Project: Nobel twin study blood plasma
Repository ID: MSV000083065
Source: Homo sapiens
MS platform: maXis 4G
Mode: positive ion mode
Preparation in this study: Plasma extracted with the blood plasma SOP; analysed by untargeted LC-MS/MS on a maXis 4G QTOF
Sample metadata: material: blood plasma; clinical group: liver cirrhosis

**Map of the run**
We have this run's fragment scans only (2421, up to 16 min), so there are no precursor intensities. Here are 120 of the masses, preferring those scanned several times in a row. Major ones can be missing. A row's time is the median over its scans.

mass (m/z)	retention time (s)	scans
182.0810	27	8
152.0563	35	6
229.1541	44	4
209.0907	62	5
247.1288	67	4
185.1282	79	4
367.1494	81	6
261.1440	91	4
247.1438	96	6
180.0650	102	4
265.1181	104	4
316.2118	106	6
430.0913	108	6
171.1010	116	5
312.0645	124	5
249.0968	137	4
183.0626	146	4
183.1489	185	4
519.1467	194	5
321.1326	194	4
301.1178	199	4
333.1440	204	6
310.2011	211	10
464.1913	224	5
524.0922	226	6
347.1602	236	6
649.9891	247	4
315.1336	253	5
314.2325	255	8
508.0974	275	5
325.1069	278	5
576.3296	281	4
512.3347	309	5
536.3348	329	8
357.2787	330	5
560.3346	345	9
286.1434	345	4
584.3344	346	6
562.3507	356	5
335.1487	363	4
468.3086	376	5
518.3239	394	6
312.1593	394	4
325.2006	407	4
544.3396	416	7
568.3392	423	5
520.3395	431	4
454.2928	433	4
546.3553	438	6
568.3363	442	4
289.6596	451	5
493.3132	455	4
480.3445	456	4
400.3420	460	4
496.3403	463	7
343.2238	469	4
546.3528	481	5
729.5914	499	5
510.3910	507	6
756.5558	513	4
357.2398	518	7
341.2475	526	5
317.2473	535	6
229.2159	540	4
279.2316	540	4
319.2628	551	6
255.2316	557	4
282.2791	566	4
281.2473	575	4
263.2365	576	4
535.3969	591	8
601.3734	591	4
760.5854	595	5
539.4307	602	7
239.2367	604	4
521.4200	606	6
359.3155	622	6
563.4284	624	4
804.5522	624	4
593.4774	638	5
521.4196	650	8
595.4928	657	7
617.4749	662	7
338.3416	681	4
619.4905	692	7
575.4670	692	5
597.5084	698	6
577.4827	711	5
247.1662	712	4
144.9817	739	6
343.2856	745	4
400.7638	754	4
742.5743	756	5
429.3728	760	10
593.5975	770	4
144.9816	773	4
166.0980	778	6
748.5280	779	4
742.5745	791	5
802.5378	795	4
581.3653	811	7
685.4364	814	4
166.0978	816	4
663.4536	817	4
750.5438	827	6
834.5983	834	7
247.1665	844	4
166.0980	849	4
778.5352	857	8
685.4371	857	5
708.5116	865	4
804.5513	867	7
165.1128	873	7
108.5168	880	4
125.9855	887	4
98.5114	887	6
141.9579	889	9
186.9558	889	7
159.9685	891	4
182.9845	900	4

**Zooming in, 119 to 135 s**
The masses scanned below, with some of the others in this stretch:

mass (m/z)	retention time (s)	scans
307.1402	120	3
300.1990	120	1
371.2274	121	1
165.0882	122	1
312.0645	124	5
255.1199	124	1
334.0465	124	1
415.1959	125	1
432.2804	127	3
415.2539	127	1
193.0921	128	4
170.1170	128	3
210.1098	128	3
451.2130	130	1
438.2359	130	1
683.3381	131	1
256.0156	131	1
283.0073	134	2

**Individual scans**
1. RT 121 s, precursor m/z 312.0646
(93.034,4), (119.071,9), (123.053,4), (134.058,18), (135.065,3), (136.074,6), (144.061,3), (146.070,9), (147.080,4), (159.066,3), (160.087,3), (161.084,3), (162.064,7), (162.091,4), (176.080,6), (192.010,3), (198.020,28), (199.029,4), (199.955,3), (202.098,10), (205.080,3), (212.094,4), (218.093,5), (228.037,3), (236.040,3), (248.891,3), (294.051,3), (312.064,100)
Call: Likely formula C12H13N3O5S ([M+H]+, ion C12H14N3O5S+).

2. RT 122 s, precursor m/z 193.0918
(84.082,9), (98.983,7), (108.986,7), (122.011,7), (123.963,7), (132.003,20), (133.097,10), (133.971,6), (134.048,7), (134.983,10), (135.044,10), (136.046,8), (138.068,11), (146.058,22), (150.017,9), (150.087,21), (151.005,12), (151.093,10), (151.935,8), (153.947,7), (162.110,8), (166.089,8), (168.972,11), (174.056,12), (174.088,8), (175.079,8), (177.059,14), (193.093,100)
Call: Losses from the precursor: HNCO to 150.087.

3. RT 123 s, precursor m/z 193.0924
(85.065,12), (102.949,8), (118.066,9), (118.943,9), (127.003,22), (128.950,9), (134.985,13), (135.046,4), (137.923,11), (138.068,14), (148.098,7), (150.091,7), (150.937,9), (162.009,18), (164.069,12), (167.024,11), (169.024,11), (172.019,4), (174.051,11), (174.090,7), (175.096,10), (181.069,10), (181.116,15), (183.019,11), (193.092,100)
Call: Unassigned.

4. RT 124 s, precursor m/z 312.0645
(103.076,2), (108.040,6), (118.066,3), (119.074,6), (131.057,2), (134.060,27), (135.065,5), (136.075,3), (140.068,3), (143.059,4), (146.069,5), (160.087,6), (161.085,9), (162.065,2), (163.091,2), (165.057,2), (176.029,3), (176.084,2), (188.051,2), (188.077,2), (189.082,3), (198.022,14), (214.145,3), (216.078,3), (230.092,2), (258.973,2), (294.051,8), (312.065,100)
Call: Likely formula C12H13N3O5S ([M+H]+, ion C12H14N3O5S+). Likely class: Benzene and substituted derivatives.
Chance of each structure for C12H13N3O5S [M+H]+:
  N4-acetyl-5-hydroxysulfamethoxazole*, CC(=O)Nc1ccc(S(=O)(=O)Nc2cc(CO)on2)cc1: 0.16
  COc1cc(NS(=O)(=O)c2ccc(NC(C)=O)cc2)no1 (in silico): 0.11
  none of these: 0.73
Annotated peaks:
  134.060: C8H8NO+
  136.075: C8H10NO+
  143.059: C9H7N2+
  160.087: C9H10N3+
  162.065: C8H8N3O+
  176.029: C4H6N3O5+
  188.051: C11H10NS+
  198.022: C8H8NO3S+
  230.092: C12H12N3O2+ loss of H2O3S
  312.065: precursor

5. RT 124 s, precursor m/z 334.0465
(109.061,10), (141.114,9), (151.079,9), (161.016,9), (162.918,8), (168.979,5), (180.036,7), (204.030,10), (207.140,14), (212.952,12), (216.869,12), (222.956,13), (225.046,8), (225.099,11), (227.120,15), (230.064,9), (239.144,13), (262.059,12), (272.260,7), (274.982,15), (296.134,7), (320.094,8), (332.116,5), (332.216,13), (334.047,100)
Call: Comes out with scan 1, and the two masses fit one molecule, C12H13N3O5S, as [M+H]+ there and [M+Na]+ here. That would make the ion C12H13N3NaO5S+.

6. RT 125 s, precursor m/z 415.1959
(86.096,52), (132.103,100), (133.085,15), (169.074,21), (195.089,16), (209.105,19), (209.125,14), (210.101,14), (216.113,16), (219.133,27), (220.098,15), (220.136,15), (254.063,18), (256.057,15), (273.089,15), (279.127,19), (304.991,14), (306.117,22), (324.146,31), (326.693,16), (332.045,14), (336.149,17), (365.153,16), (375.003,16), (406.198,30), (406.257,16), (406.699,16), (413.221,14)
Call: Fragments with one fitting formula: 133.085 C6H13O3+, 86.096 C5H12N+.

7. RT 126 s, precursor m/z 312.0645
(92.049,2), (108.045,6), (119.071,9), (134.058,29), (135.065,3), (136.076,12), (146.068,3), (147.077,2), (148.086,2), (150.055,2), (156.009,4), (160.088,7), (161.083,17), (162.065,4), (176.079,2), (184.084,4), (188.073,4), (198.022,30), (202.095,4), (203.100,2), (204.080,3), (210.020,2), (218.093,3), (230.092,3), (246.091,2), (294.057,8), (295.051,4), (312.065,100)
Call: Likely formula C12H13N3O5S ([M+H]+, ion C12H14N3O5S+).
Annotated peaks:
  92.049: C6H6N+
  108.045: C6H6NO+
  119.071: C8H9N+•
  148.086: C8H10N3+
  150.055: C8H8NO2+
  160.088: C11H12O+•
  161.083: C10H11NO+•
  162.065: C8H8N3O+
  184.084: C8H12N2O3+•
  198.022: C8H8NO3S+
  210.020: C9H8NO3S+
  230.092: C12H12N3O2+ loss of H2O3S
  312.065: precursor

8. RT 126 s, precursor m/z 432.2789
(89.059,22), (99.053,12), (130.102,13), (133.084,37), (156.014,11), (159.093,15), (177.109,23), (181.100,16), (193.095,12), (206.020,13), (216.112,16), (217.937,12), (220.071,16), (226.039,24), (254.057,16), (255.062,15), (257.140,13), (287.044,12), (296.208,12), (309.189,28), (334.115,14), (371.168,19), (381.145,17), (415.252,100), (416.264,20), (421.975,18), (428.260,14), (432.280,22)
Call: Best ion formula, uncertain: C18H42NO10+. This spectrum alone may not be enough to confirm it.

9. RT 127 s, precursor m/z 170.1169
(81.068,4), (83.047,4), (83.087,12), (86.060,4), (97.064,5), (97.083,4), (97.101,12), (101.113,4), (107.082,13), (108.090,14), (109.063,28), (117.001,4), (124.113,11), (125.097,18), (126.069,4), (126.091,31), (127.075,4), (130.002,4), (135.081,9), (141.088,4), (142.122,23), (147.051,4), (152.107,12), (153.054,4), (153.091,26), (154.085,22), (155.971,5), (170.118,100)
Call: Composition C9H16NO2+; not identified further.
Annotated peaks:
  86.060: C4H8NO+ loss of C5H8O
  97.064: C6H9O+ loss of C3H7NO
  97.101: C7H13+ loss of C2H3NO2
  109.063: C7H9O+ loss of C2H7NO
  126.091: C7H12NO+ loss of C2H4O
  127.075: C7H11O2+ loss of C2H5N
  142.122: C8H16NO+ loss of CO
  152.107: C9H14NO+ loss of H2O
  153.091: C9H13O2+ loss of NH3
  154.085: C8H12NO2+ loss of CH4
  170.118: precursor

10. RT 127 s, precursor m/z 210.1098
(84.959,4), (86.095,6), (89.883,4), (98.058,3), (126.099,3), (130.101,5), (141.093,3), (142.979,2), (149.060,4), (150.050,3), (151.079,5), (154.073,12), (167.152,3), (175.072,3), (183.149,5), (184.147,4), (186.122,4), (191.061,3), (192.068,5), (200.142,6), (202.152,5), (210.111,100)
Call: Best ion formula, uncertain: C9H17NNaO3+. This scan alone may not settle the call.

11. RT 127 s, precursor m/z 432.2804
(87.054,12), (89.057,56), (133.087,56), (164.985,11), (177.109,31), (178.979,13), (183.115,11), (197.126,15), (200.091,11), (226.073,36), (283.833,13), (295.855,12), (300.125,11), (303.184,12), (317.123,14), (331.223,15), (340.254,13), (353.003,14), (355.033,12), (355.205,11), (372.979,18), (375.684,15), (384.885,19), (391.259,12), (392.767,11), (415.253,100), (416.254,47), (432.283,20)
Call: Best ion formula, uncertain: C18H42NO10+. This scan alone may not settle the call. Some main peaks are unassigned, so the spectrum may be mixed.

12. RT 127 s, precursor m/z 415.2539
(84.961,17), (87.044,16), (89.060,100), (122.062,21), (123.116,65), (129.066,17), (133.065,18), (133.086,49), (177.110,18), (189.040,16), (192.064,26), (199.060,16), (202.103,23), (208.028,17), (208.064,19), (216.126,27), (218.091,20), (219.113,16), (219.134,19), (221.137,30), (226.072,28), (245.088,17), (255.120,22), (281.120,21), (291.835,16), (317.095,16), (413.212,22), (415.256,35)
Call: Fragments with one fitting formula: 123.116 C9H15+, 87.044 C4H7O2+.

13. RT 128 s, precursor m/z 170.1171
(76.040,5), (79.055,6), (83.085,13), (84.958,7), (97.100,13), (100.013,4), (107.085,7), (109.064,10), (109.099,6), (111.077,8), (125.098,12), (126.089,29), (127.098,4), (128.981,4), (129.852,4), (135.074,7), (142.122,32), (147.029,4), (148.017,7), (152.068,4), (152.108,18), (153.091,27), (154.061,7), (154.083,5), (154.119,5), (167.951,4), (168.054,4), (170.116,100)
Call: Composition C9H16NO2+; not identified further.

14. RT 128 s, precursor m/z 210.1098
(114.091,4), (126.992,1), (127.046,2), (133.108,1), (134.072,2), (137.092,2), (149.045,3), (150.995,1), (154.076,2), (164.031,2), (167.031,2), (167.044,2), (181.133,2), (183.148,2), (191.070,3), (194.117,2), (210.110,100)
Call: Best ion formula, uncertain: C9H17NNaO3+. This scan alone may not settle the call.

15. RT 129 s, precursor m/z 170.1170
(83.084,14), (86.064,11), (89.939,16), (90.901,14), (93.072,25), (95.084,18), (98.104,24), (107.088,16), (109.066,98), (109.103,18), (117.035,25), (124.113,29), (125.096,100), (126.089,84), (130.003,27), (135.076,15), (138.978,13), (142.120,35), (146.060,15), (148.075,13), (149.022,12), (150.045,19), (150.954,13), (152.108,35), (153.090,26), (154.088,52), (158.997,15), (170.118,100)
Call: Composition C9H16NO2+; not identified further.

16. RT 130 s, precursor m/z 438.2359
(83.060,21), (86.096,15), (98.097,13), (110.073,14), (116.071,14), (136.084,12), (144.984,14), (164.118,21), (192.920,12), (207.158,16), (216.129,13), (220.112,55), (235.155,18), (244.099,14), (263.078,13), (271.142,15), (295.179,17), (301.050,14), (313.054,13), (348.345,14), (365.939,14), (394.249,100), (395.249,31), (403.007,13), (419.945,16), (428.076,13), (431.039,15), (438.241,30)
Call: Fragments with one fitting formula: 86.096 C5H12N+, 83.060 C4H7N2+.

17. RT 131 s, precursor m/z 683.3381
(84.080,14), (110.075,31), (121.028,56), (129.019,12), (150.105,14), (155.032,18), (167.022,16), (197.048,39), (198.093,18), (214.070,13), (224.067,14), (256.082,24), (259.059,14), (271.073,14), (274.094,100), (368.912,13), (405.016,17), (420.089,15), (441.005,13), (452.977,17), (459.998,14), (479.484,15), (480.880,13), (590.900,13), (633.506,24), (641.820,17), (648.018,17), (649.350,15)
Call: Losses from the precursor: H2S to 649.350. Fragments with one fitting formula: 84.080 C5H10N+.

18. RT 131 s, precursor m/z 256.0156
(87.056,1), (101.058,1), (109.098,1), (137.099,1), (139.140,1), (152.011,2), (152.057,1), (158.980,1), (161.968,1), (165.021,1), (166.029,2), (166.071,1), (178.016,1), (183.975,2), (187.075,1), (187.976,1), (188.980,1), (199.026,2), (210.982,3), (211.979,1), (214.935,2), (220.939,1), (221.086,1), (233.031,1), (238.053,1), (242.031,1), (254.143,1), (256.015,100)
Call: Best ion formula, uncertain: C9H8Cl2N5+.

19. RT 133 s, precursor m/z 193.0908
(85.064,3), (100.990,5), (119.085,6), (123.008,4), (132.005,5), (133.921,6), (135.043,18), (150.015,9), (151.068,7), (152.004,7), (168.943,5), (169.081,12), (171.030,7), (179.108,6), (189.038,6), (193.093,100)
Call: Fragments with one fitting formula: 119.085 C9H11+, 85.064 C5H9O+.

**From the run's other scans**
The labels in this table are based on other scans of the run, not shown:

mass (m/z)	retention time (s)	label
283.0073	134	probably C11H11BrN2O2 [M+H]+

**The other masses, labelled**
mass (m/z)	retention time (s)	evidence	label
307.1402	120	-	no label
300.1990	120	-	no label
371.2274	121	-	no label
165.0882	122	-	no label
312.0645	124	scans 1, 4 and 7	probably C12H13N3O5S [M+H]+
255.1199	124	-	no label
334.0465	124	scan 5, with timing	probably [M+Na]+ of the molecule that gives 312.0645 (C12H13N3O5S)
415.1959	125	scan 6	no label
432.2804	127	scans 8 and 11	tentatively C18H42NO10+
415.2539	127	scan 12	no label
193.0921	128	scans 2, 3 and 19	no label
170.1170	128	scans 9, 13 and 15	C9H16NO2+
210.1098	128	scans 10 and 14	tentatively C9H17NNaO3+
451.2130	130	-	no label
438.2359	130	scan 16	no label
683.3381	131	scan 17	no label
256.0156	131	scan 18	tentatively C9H8Cl2N5+

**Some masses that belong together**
- At 124 s, 2 masses probably come from one molecule, C12H13N3O5S: 312.0645 [M+H]+ and 334.0465 [M+Na]+.